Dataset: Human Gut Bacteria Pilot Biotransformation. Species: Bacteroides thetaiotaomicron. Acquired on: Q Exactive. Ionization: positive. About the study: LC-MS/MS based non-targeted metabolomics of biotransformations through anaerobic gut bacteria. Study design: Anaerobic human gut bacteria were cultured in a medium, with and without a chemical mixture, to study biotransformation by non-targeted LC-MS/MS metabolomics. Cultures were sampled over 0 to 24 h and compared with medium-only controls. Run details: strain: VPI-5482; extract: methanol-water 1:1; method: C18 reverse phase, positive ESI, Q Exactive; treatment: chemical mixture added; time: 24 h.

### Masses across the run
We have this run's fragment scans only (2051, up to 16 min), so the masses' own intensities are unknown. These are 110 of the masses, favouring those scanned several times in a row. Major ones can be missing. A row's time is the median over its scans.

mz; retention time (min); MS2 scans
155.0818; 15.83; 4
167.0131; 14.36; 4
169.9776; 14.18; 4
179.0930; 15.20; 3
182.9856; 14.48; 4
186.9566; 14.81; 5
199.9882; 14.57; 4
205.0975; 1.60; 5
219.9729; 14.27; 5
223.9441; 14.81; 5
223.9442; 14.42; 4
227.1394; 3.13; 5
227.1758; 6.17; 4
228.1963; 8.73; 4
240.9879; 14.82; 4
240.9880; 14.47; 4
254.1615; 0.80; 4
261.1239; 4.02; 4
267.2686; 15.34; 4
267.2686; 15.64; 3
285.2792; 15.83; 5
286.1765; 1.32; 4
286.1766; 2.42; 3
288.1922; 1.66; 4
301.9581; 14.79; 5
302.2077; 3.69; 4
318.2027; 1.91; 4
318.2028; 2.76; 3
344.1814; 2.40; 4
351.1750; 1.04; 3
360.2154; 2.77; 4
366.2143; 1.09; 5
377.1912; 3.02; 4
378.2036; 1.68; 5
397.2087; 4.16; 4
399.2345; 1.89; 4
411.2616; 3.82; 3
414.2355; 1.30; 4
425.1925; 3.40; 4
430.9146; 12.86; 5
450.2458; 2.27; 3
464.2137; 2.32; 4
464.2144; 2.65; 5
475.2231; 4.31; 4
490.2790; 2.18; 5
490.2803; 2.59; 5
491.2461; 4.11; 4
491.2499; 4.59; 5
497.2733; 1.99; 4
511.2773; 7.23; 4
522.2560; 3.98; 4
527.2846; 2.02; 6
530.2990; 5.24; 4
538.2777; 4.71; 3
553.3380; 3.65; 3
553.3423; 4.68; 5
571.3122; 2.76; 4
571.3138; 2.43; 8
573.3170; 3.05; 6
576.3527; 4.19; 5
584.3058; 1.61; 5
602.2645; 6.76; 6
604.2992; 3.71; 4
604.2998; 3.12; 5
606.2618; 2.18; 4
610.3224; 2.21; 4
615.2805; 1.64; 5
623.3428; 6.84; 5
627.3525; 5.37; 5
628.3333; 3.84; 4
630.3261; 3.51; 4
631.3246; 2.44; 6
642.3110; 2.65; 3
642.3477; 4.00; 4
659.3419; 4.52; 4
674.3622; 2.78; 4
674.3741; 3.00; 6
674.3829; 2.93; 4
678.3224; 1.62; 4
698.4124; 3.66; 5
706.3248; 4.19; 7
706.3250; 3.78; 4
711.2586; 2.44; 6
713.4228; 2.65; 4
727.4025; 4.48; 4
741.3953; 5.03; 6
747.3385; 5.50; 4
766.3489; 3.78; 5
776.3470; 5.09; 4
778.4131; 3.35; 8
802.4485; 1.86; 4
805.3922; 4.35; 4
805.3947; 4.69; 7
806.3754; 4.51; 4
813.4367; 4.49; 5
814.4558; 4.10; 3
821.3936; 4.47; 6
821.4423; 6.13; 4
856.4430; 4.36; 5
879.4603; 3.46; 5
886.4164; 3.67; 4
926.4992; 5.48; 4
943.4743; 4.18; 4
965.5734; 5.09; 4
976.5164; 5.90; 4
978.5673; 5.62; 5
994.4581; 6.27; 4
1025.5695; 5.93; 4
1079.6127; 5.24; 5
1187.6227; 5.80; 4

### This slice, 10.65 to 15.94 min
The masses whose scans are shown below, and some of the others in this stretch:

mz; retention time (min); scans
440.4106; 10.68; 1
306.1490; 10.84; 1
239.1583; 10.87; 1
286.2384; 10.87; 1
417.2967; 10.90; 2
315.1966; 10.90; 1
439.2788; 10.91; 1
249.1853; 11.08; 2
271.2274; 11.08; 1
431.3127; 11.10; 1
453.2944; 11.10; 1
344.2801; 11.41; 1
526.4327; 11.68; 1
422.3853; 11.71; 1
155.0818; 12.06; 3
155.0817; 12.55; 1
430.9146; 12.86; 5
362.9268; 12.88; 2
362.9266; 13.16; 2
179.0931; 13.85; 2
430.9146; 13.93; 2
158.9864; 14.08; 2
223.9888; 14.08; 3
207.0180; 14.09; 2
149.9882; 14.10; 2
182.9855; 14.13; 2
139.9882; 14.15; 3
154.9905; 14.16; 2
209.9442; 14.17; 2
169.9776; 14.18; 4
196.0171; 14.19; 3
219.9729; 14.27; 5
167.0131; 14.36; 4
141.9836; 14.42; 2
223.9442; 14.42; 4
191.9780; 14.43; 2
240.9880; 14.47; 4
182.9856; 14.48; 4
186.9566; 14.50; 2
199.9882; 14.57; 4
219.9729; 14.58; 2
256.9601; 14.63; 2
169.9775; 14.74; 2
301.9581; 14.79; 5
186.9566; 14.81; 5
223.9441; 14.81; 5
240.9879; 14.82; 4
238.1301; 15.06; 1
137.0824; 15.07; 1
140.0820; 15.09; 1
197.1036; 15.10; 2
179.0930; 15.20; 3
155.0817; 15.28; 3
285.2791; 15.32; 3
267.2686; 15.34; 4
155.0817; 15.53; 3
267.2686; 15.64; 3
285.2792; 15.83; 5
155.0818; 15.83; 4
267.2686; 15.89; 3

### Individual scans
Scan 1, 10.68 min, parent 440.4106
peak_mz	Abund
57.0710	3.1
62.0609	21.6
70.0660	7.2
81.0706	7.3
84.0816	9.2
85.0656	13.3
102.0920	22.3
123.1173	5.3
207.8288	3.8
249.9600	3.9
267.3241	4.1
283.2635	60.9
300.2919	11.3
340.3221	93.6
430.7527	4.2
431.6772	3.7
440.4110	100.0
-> Ion C27H54NO3+, likely [M+H]+ of C27H53NO3; structure open. (p = 0.98).
Structure candidates for C27H53NO3 [M+H]+, most likely first:
- CCCCCCCCCCCCCCCC(=O)OCCN1C(C)(C)CC(O)CC1(C)C (in silico) (0.20)
- not listed (0.80)
Fragment ions:
- 62.0609: C2H8NO+
- 70.0660: C4H8N+
- 81.0706: C6H9+
- 84.0816: C5H10N+
- 85.0656: C5H9O+
- 102.0920: C5H12NO+
- 123.1173: C9H15+
- 283.2635: C18H35O2+ (loss of C9H19NO)
- 340.3221: C21H42NO2+ (loss of C6H12O)
- 440.4110: precursor

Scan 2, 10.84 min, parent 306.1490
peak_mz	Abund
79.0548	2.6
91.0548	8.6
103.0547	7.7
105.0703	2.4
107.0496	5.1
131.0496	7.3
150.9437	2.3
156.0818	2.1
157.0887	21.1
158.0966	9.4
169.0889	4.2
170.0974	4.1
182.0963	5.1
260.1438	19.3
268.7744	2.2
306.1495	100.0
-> Ion C20H20NO2+, likely [M+H]+ of C20H19NO2; structure open. (p = 0.98).
Structure candidates for C20H19NO2 [M+H]+, most likely first:
- 2-(2-methyl-5-phenylpyrrol-1-yl)-3-phenylpropanoic acid, Cc1ccc(-c2ccccc2)n1C(Cc1ccccc1)C(=O)O (0.45)
- not listed (0.55)
Fragment ions:
- 79.0548: C6H7+
- 91.0548: C7H7+
- 103.0547: C8H7+
- 105.0703: C8H9+
- 107.0496: C7H7O+ (loss of C13H13NO)
- 131.0496: C9H7O+ (loss of C11H13NO)
- 156.0818: C11H10N+ (loss of C9H10O2)
- 157.0887: C11H11N+•
- 158.0966: C11H12N+ (loss of C9H8O2)
- 169.0889: C12H11N+•
- 170.0974: C12H12N+ (loss of C8H8O2)
- 182.0963: C13H12N+ (loss of C7H8O2)
- 260.1438: C19H18N+ (loss of CH2O2)
- 306.1495: precursor

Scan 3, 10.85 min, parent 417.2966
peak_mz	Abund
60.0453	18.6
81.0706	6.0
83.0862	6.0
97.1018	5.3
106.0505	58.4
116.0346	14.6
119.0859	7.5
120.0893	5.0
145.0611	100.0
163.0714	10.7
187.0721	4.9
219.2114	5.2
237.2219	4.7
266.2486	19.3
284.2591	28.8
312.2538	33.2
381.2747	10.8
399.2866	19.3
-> Ion C21H41N2O6+, likely [M+H]+ of C21H40N2O6; structure open. (p = 0.99).
Structure candidates for C21H40N2O6 [M+H]+, most likely first:
- CCCCCCCCCCCCCC(O)CC(=O)NCC(=O)NC(CO)C(=O)O (in silico) (0.15)
- CC(C)CCCCCCCCCCC(O)CC(=O)NCC(=O)NC(CO)C(=O)O (in silico) (0.06)
- not listed (0.79)
Fragment ions:
- 60.0453: C2H6NO+
- 81.0706: C6H9+
- 83.0862: C6H11+
- 97.1018: C7H13+
- 106.0505: C3H8NO3+
- 116.0346: C4H6NO3+
- 119.0859: C9H11+
- 145.0611: C5H9N2O3+
- 163.0714: C5H11N2O4+
- 187.0721: C7H11N2O4+
- 219.2114: C16H27+ (loss of C5H14N2O6)
- 237.2219: C16H29O+ (loss of C5H12N2O5)
- 266.2486: C17H32NO+ (loss of C4H9NO5)
- 284.2591: C17H34NO2+ (loss of C4H7NO4)
- 312.2538: C18H34NO3+ (loss of C3H7NO3)
- 381.2747: C21H37N2O4+ (loss of 2 H2O)
- 399.2866: C21H39N2O5+ (loss of H2O)

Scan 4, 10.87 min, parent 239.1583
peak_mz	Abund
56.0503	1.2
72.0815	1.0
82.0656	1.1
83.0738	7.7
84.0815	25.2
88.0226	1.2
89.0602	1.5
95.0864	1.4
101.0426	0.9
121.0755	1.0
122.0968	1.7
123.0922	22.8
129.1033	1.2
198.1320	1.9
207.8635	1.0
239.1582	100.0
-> Level 4: C13H22N2S | [M+H]+.
Fragment ions:
- 56.0503: C3H6N+ (loss of C10H17NS)
- 72.0815: C4H10N+ (loss of C9H13NS)
- 82.0656: C5H8N+ (loss of C8H15NS)
- 84.0815: C5H10N+ (loss of C8H13NS)
- 88.0226: C3H6NS+ (loss of C10H17N)
- 95.0864: C7H11+ (loss of C6H12N2S)
- 121.0755: C7H9N2+ (loss of C6H14S)
- 122.0968: C8H12N+ (loss of C5H11NS)
- 123.0922: C7H11N2+ (loss of C6H12S)
- 198.1320: C11H20NS+ (loss of C2H3N)
- 239.1582: precursor

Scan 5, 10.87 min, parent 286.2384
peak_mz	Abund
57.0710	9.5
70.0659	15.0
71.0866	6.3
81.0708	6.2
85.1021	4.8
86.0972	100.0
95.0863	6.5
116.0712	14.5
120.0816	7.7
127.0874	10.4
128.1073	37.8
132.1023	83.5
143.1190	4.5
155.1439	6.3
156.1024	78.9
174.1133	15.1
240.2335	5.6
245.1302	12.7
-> Ion C16H32NO3+, likely [M+H]+ of C16H31NO3; structure open. (p = 0.98).
Structure candidates for C16H31NO3 [M+H]+, most likely first:
- Leu-C10:0, CCCCCCCCCC(=O)NC(CC(C)C)C(=O)O (0.41)
- not listed (0.59)
Fragment ions:
- 57.0710: C4H9+
- 70.0659: C4H8N+
- 71.0866: C5H11+
- 81.0708: C6H9+
- 85.1021: C6H13+
- 86.0972: C5H12N+
- 95.0863: C7H11+ (loss of C9H21NO3)
- 116.0712: C5H10NO2+ (loss of C11H22O)
- 120.0816: C8H10N+
- 128.1073: C7H14NO+ (loss of C9H18O2)
- 132.1023: C6H14NO2+ (loss of C10H18O)
- 155.1439: C10H19O+ (loss of C6H13NO2)
- 156.1024: C8H14NO2+ (loss of C8H18O)
- 174.1133: C8H16NO3+ (loss of C8H16)
- 240.2335: C15H30NO+ (loss of CH2O2)

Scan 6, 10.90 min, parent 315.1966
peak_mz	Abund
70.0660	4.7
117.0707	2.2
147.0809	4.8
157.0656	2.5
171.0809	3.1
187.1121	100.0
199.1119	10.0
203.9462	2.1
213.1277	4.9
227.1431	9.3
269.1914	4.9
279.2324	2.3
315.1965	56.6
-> [M+H]+, C20H26O3, CC(C)c1ccc2c(c1)C(=O)CC1C(C)(C(=O)O)CCCC21C, 1,4a-dimethyl-9-oxo-7-propan-2-yl-3,4,10,10a-tetrahydro-2H-phenanthrene-1-carboxylic acid [level 2].
Fragment ions:
- 147.0809: C10H11O+ (loss of C10H16O2)
- 171.0809: C12H11O+ (loss of C8H16O2)
- 187.1121: C13H15O+ (loss of C7H12O2)
- 199.1119: C14H15O+ (loss of C6H12O2)
- 213.1277: C15H17O+ (loss of C5H10O2)
- 227.1431: C16H19O+ (loss of C4H8O2)
- 269.1914: C19H25O+ (loss of CH2O2)
- 315.1965: precursor

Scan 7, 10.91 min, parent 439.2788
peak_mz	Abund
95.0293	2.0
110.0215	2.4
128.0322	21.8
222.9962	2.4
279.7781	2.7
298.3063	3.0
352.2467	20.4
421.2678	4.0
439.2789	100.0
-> Appears at about the same time as scan 3, and together they fit one molecule, C21H40N2O6, as [M+H]+ there and [M+Na]+ here. The ion is then C21H40N2NaO6+.
Structure candidates for C21H40N2O6 [M+Na]+, most likely first:
- CCCCCCCCCCCCCC(O)CC(=O)NCC(=O)NC(CO)C(=O)O (in silico) (0.07)
- CC(C)CCCCCCCCCCC(O)CC(=O)NCC(=O)NC(CO)C(=O)O (in silico) (0.05)
- not listed (0.88)
Fragment ions:
- 110.0215: C3H5NNaO2+
- 128.0322: C3H7NNaO3+
- 352.2467: C18H35NNaO4+ (loss of C3H5NO2)
- 421.2678: C21H38N2NaO5+ (loss of H2O)
- 439.2789: precursor

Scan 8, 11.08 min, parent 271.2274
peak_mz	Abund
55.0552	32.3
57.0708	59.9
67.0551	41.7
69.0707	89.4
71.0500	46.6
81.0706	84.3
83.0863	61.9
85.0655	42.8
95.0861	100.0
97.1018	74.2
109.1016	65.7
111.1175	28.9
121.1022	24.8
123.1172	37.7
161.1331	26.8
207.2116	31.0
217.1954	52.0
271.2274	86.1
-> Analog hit: FA 18:2;O | [M+H]+ | delta -26.0157 | -C2H2. That gives C16H30O3 ([M+H]+). Suggests C2H2 fewer. The link is tentative.
Fragment ions:
- 55.0552: C4H7+
- 57.0708: C4H9+
- 67.0551: C5H7+
- 69.0707: C5H9+
- 71.0500: C4H7O+
- 81.0706: C6H9+ (loss of C10H22O3)
- 83.0863: C6H11+ (loss of C10H20O3)
- 85.0655: C5H9O+ (loss of C11H22O2)
- 95.0861: C7H11+ (loss of C9H20O3)
- 97.1018: C7H13+ (loss of C9H18O3)
- 109.1016: C8H13+ (loss of C8H18O3)
- 111.1175: C8H15+ (loss of C8H16O3)
- 121.1022: C9H13+
- 123.1172: C9H15+ (loss of C7H16O3)
- 217.1954: C16H25+ (loss of 3 H2O)
- 271.2274: precursor

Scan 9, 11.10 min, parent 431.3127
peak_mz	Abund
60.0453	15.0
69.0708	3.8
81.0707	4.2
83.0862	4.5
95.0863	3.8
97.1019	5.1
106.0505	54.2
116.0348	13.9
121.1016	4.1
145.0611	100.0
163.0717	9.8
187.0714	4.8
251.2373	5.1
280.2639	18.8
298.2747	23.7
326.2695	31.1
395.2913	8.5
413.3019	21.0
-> Ion C22H43N2O6+, likely [M+H]+ of C22H42N2O6; structure open. (p = 1.00). Class: Carboxylic acids and derivatives.
Fragment ions:
- 60.0453: C2H6NO+
- 81.0707: C6H9+
- 83.0862: C6H11+
- 97.1019: C7H13+
- 106.0505: C3H8NO3+
- 116.0348: C4H6NO3+
- 121.1016: C9H13+
- 145.0611: C5H9N2O3+
- 163.0717: C5H11N2O4+
- 187.0714: C7H11N2O4+
- 251.2373: C17H31O+ (loss of C5H12N2O5)
- 280.2639: C18H34NO+ (loss of C4H9NO5)
- 298.2747: C18H36NO2+ (loss of C4H7NO4)
- 326.2695: C19H36NO3+ (loss of C3H7NO3)
- 395.2913: C22H39N2O4+ (loss of 2 H2O)
- 413.3019: C22H41N2O5+ (loss of H2O)

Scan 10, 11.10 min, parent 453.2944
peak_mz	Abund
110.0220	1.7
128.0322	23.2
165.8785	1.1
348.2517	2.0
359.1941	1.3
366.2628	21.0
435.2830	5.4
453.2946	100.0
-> Elutes with scan 9, and together they fit one molecule, C22H42N2O6, as [M+H]+ there and [M+Na]+ here. That would make the ion C22H42N2NaO6+.
Structure candidates for C22H42N2O6 [M+Na]+, most likely first:
- N-3-hydroxy-13-methyl-hexadecanoyl glycyl-serine, CC(C)CCCCCCCCCCCC(O)CC(=O)NCC(=O)NC(CO)C(=O)O (0.44)
- CCCCCCCCCCCCCCC(O)CC(=O)NCC(=O)NC(CO)C(=O)O (in silico) (0.05)
- not listed (0.51)
Fragment ions:
- 110.0220: C3H5NNaO2+
- 128.0322: C3H7NNaO3+
- 348.2517: C19H35NNaO3+ (loss of C3H7NO3)
- 366.2628: C19H37NNaO4+ (loss of C3H5NO2)
- 435.2830: C22H40N2NaO5+ (loss of H2O)
- 453.2946: precursor

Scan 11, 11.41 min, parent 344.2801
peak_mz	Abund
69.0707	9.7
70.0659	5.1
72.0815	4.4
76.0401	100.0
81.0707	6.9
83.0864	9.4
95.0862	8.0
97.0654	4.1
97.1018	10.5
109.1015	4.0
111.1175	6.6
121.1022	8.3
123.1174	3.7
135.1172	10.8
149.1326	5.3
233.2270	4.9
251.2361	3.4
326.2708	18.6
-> The ion is C19H38NO4+. (p = 1.00).
Fragment ions:
- 69.0707: C5H9+
- 70.0659: C4H8N+
- 72.0815: C4H10N+
- 76.0401: C2H6NO2+
- 81.0707: C6H9+
- 83.0864: C6H11+
- 95.0862: C7H11+
- 97.0654: C6H9O+
- 97.1018: C7H13+
- 111.1175: C8H15+
- 121.1022: C9H13+
- 135.1172: C10H15+
- 149.1326: C11H17+
- 233.2270: C17H29+
- 326.2708: C19H36NO3+ (loss of H2O)

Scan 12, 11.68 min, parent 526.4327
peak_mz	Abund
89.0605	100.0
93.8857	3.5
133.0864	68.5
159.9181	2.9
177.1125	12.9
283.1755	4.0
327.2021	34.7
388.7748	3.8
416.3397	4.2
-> Ion C27H60NO8+, likely [M+NH4]+ of C27H56O8; structure open. (p = 0.98). Class: Organooxygen compounds.
Structure candidates for C27H56O8 [M+NH4]+, most likely first:
- CCCCCCCCCCCCCOCCOCCOCCOCCOCCOCCOCCO (0.19)
- CCCCCCCCCCCC(C)OCCOCCOCCOCCOCCOCCOCCO (in silico) (0.10)
- not listed (0.71)
Fragment ions:
- 283.1755: C12H27O7+
- 327.2021: C14H31O8+ (loss of C13H29N)

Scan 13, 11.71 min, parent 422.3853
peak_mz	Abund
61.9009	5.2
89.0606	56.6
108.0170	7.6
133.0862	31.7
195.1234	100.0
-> Ion C23H52NO5+, likely [M+NH4]+ of C23H48O5; structure open. (p = 0.92).
Structure candidates for C23H48O5 [M+NH4]+, most likely first:
- 2-[2-[2-(2-pentadecoxyethoxy)ethoxy]ethoxy]ethanol, CCCCCCCCCCCCCCCOCCOCCOCCOCCO (0.48)
- not listed (0.52)
Fragment ions:
- 195.1234: C8H19O5+

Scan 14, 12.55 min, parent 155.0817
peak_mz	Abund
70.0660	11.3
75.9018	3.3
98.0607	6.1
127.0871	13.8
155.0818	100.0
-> Ion C7H11N2O2+, likely [M+H]+ of C7H10N2O2; structure open. (p = 0.94). Class: Carboxylic acids and derivatives.
Structure candidates, most likely first:
- Cyclo-prolylglycine, O=C1NCC(=O)N2CCCC12 as [M+H]+ (0.41)
- Glycyl-L-proline, NCC(=O)N1CCCC1C(=O)O as [M+H-H2O]+ (0.09)
- 3-prop-1-en-2-ylpiperazine-2,5-dione, C=C(C)C1NC(=O)CNC1=O as [M+H]+ (0.06)
- not listed (0.44)
Fragment ions:
- 70.0660: C4H8N+ (loss of C3H3NO2)
- 98.0607: C5H8NO+ (loss of C2H3NO)
- 127.0871: C6H11N2O+ (loss of CO)
- 155.0818: precursor

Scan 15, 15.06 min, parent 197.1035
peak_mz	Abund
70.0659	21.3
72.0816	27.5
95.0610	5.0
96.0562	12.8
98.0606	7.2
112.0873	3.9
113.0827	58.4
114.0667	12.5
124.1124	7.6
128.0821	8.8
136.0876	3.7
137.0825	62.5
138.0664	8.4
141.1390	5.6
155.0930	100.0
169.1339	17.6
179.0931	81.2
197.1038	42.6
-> Ion C8H13N4O2+, likely [M+H]+ of C8H12N4O2; structure open. (p = 0.92).
Fragment ions:
- 70.0659: C4H8N+ (loss of C4H5N3O2)
- 72.0816: C4H10N+ (loss of C4H3N3O2)
- 95.0610: C5H7N2+ (loss of C3H6N2O2)
- 96.0562: C4H6N3+ (loss of C4H7NO2)
- 98.0606: C5H8NO+ (loss of C3H5N3O)
- 113.0827: C4H9N4+ (loss of C4H4O2)
- 114.0667: C4H8N3O+ (loss of C4H5NO)
- 128.0821: C5H10N3O+ (loss of C3H3NO)
- 137.0825: C6H9N4+ (loss of C2H4O2)
- 138.0664: C6H8N3O+ (loss of C2H5NO)
- 155.0930: C6H11N4O+ (loss of C2H2O)
- 179.0931: C8H11N4O+ (loss of H2O)
- 197.1038: precursor

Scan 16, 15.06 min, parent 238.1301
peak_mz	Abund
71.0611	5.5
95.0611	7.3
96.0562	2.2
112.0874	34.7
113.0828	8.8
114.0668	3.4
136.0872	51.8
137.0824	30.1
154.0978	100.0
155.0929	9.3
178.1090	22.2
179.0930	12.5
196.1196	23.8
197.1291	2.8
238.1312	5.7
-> The ion is C10H16N5O2+. This ion alone may not settle the call. (p = 0.97).
Fragment ions:
- 71.0611: C3H7N2+ (loss of C7H9N3O2)
- 95.0611: C5H7N2+ (loss of C5H9N3O2)
- 112.0874: C5H10N3+ (loss of C5H6N2O2)
- 113.0828: C4H9N4+ (loss of C6H7NO2)
- 136.0872: C7H10N3+ (loss of C3H6N2O2)
- 137.0824: C6H9N4+ (loss of C4H7NO2)
- 154.0978: C7H12N3O+ (loss of C3H4N2O)
- 155.0929: C6H11N4O+ (loss of C4H5NO)
- 178.1090: C8H12N5+ (loss of C2H4O2)
- 179.0930: C8H11N4O+ (loss of C2H5NO)
- 196.1196: C8H14N5O+ (loss of C2H2O)
- 238.1312: precursor

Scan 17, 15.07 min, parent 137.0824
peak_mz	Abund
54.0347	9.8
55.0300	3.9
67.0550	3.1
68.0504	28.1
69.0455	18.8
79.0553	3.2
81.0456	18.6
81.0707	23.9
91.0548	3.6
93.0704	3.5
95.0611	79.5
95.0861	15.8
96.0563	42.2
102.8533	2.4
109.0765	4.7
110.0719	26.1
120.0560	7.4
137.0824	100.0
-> The ion is C6H9N4+. (p = 1.00).
Fragment ions:
- 54.0347: C3H4N+ (loss of C3H5N3)
- 55.0300: C2H3N2+ (loss of C4H6N2)
- 68.0504: C4H6N+ (loss of C2H3N3)
- 69.0455: C3H5N2+ (loss of C3H4N2)
- 81.0456: C4H5N2+ (loss of C2H4N2)
- 95.0611: C5H7N2+ (loss of CH2N2)
- 96.0563: C4H6N3+ (loss of C2H3N)
- 110.0719: C5H8N3+ (loss of HCN)
- 120.0560: C6H6N3+ (loss of NH3)
- 137.0824: precursor

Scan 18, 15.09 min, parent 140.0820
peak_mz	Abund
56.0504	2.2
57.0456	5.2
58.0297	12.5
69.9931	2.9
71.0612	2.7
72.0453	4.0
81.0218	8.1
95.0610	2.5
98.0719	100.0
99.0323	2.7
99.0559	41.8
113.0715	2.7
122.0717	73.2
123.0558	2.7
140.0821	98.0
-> The ion is C6H10N3O+. (p = 1.00).
Fragment ions:
- 57.0456: C2H5N2+ (loss of C4H5NO)
- 58.0297: C2H4NO+ (loss of C4H6N2)
- 72.0453: C3H6NO+ (loss of C3H4N2)
- 98.0719: C4H8N3+ (loss of C2H2O)
- 99.0559: C4H7N2O+ (loss of C2H3N)
- 122.0717: C6H8N3+ (loss of H2O)
- 140.0821: precursor

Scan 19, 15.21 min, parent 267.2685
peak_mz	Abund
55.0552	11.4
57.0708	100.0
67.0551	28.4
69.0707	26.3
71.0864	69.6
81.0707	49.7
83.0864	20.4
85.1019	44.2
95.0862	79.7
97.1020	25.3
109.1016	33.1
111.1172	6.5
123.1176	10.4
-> The ion is C18H35O+. (p = 1.00).
Fragment ions:
- 55.0552: C4H7+
- 57.0708: C4H9+
- 67.0551: C5H7+
- 69.0707: C5H9+ (loss of C13H26O)
- 71.0864: C5H11+ (loss of C13H24O)
- 81.0707: C6H9+ (loss of C12H26O)
- 83.0864: C6H11+ (loss of C12H24O)
- 85.1019: C6H13+ (loss of C12H22O)
- 95.0862: C7H11+ (loss of C11H24O)
- 97.1020: C7H13+ (loss of C11H22O)
- 109.1016: C8H13+ (loss of C10H22O)
- 111.1172: C8H15+ (loss of C10H20O)
- 123.1176: C9H15+ (loss of C9H20O)

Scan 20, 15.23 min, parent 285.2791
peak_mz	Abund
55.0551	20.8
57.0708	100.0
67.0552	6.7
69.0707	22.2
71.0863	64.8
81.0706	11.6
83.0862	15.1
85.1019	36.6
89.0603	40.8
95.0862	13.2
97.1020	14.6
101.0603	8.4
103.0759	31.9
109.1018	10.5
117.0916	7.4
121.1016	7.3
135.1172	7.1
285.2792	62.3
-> [M+H]+ of C18H36O2; probably stearic acid, CCCCCCCCCCCCCCCCCC(=O)O or a near isomer. (p = 0.82).
Structure candidates for C18H36O2 [M+H]+, most likely first:
- stearic acid, CCCCCCCCCCCCCCCCCC(=O)O (0.40)
- ethyl hexadecanoate, CCCCCCCCCCCCCCCC(=O)OCC (0.06)
- not listed (0.54)
Fragment ions:
- 55.0551: C4H7+
- 57.0708: C4H9+
- 67.0552: C5H7+
- 69.0707: C5H9+
- 71.0863: C5H11+
- 81.0706: C6H9+
- 83.0862: C6H11+
- 85.1019: C6H13+
- 95.0862: C7H11+
- 97.1020: C7H13+ (loss of C11H24O2)
- 101.0603: C5H9O2+ (loss of C13H28)
- 103.0759: C5H11O2+ (loss of C13H26)
- 109.1018: C8H13+
- 117.0916: C6H13O2+ (loss of C12H24)
- 121.1016: C9H13+
- 135.1172: C10H15+
- 285.2792: precursor

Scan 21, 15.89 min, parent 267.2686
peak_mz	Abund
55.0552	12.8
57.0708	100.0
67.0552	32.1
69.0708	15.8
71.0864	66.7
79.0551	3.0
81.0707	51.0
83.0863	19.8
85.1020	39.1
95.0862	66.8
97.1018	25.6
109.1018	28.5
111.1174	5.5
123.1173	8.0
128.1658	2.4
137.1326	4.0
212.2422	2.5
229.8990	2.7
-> The ion is C18H35O+. (p = 1.00).
Fragment ions:
- 55.0552: C4H7+
- 57.0708: C4H9+
- 67.0552: C5H7+
- 69.0708: C5H9+ (loss of C13H26O)
- 71.0864: C5H11+ (loss of C13H24O)
- 81.0707: C6H9+ (loss of C12H26O)
- 83.0863: C6H11+ (loss of C12H24O)
- 85.1020: C6H13+ (loss of C12H22O)
- 95.0862: C7H11+ (loss of C11H24O)
- 97.1018: C7H13+ (loss of C11H22O)
- 109.1018: C8H13+ (loss of C10H22O)
- 111.1174: C8H15+ (loss of C10H20O)
- 123.1173: C9H15+ (loss of C9H20O)
- 137.1326: C10H17+ (loss of C8H18O)

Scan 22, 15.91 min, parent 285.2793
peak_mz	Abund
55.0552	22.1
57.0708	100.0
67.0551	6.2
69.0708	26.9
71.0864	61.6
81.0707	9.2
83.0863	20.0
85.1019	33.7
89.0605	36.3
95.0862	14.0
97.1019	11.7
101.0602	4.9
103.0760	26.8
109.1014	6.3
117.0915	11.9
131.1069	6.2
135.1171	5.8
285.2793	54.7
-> [M+H]+ of C18H36O2; probably stearic acid, CCCCCCCCCCCCCCCCCC(=O)O or a near isomer. (p = 0.82).
Structure candidates for C18H36O2 [M+H]+, most likely first:
- stearic acid, CCCCCCCCCCCCCCCCCC(=O)O (0.40)
- ethyl hexadecanoate, CCCCCCCCCCCCCCCC(=O)OCC (0.06)
- not listed (0.54)
Fragment ions:
- 55.0552: C4H7+
- 57.0708: C4H9+
- 67.0551: C5H7+
- 69.0708: C5H9+
- 71.0864: C5H11+
- 81.0707: C6H9+
- 83.0863: C6H11+
- 85.1019: C6H13+
- 95.0862: C7H11+
- 97.1019: C7H13+ (loss of C11H24O2)
- 101.0602: C5H9O2+ (loss of C13H28)
- 103.0760: C5H11O2+ (loss of C13H26)
- 109.1014: C8H13+
- 117.0915: C6H13O2+ (loss of C12H24)
- 131.1069: C7H15O2+ (loss of C11H22)
- 135.1171: C10H15+
- 285.2793: precursor

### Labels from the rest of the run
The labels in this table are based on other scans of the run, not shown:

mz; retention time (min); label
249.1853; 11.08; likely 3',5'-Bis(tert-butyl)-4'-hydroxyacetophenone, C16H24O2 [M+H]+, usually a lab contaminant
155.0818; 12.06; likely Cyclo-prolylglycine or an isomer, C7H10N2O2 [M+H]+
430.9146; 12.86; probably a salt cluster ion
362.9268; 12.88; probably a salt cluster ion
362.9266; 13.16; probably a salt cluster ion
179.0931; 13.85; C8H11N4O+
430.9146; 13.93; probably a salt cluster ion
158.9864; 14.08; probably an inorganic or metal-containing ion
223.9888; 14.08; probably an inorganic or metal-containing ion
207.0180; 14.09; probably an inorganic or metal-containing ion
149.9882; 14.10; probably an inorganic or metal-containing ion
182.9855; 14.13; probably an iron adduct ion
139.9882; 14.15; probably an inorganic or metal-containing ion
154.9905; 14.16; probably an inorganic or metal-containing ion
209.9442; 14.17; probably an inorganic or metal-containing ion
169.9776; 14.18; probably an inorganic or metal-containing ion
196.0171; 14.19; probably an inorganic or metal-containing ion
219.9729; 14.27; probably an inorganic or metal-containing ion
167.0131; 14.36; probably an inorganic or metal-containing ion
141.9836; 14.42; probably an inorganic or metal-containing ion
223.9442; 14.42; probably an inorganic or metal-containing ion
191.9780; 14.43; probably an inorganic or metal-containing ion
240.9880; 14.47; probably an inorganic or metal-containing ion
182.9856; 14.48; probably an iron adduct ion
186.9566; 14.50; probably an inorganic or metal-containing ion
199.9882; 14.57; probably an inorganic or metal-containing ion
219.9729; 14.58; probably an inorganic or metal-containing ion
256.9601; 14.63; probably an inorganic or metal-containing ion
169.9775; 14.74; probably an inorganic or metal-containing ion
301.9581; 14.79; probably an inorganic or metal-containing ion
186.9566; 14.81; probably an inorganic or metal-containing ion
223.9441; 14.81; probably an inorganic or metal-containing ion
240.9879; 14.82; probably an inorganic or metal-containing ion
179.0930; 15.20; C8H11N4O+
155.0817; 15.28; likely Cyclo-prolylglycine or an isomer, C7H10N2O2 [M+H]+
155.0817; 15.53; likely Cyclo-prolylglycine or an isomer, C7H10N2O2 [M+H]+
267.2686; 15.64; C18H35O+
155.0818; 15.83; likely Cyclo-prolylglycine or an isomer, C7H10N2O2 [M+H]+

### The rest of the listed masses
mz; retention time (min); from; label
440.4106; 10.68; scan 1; probably C27H53NO3 [M+H]+
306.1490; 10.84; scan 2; probably C20H19NO2 [M+H]+
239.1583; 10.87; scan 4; probably C13H22N2S [M+H]+
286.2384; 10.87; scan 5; probably C16H31NO3 [M+H]+
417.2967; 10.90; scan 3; probably C21H40N2O6 [M+H]+
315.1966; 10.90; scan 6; putatively 1,4a-dimethyl-9-oxo-7-propan-2-yl-3,4,10,10a-tetrahydro-2H-phenanthrene-1-carboxylic acid, C20H26O3 [M+H]+
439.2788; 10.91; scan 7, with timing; probably [M+Na]+ of the molecule that gives 417.2967 (C21H40N2O6)
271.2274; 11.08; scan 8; probably C16H30O3 [M+H]+
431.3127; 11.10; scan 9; probably C22H42N2O6 [M+H]+
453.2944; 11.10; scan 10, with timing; probably [M+Na]+ of the molecule that gives 431.3127 (C22H42N2O6)
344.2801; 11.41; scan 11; C19H38NO4+
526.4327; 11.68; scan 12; probably C27H56O8 [M+NH4]+
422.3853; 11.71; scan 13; probably C23H48O5 [M+NH4]+
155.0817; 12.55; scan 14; probably C7H10N2O2 [M+H]+
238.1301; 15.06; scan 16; probably C10H16N5O2+
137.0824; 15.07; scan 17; C6H9N4+
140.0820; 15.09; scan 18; C6H10N3O+
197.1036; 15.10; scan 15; probably C8H12N4O2 [M+H]+
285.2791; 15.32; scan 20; likely stearic acid or an isomer, C18H36O2 [M+H]+
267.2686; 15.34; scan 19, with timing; probably [M+H-H2O]+ of the molecule that gives 285.2791 (likely stearic acid or an isomer)
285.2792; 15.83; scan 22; likely stearic acid or an isomer, C18H36O2 [M+H]+
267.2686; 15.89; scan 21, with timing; probably [M+H-H2O]+ of the molecule that gives 285.2792 (likely stearic acid or an isomer)

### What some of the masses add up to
- At 10.90 min, 2 masses probably come from one molecule, C21H40N2O6: 417.2967 [M+H]+ and 439.2788 [M+Na]+.
- At 11.10 min, 2 masses probably come from one molecule, C22H42N2O6: 431.3127 [M+H]+ and 453.2944 [M+Na]+.
- At 15.32 min, 2 masses probably come from one molecule, likely stearic acid or an isomer (C18H36O2): 285.2791 [M+H]+ and 267.2686 [M+H-H2O]+.
- At 15.83 min, 2 masses probably come from one molecule, likely stearic acid or an isomer (C18H36O2): 285.2792 [M+H]+ and 267.2686 [M+H-H2O]+.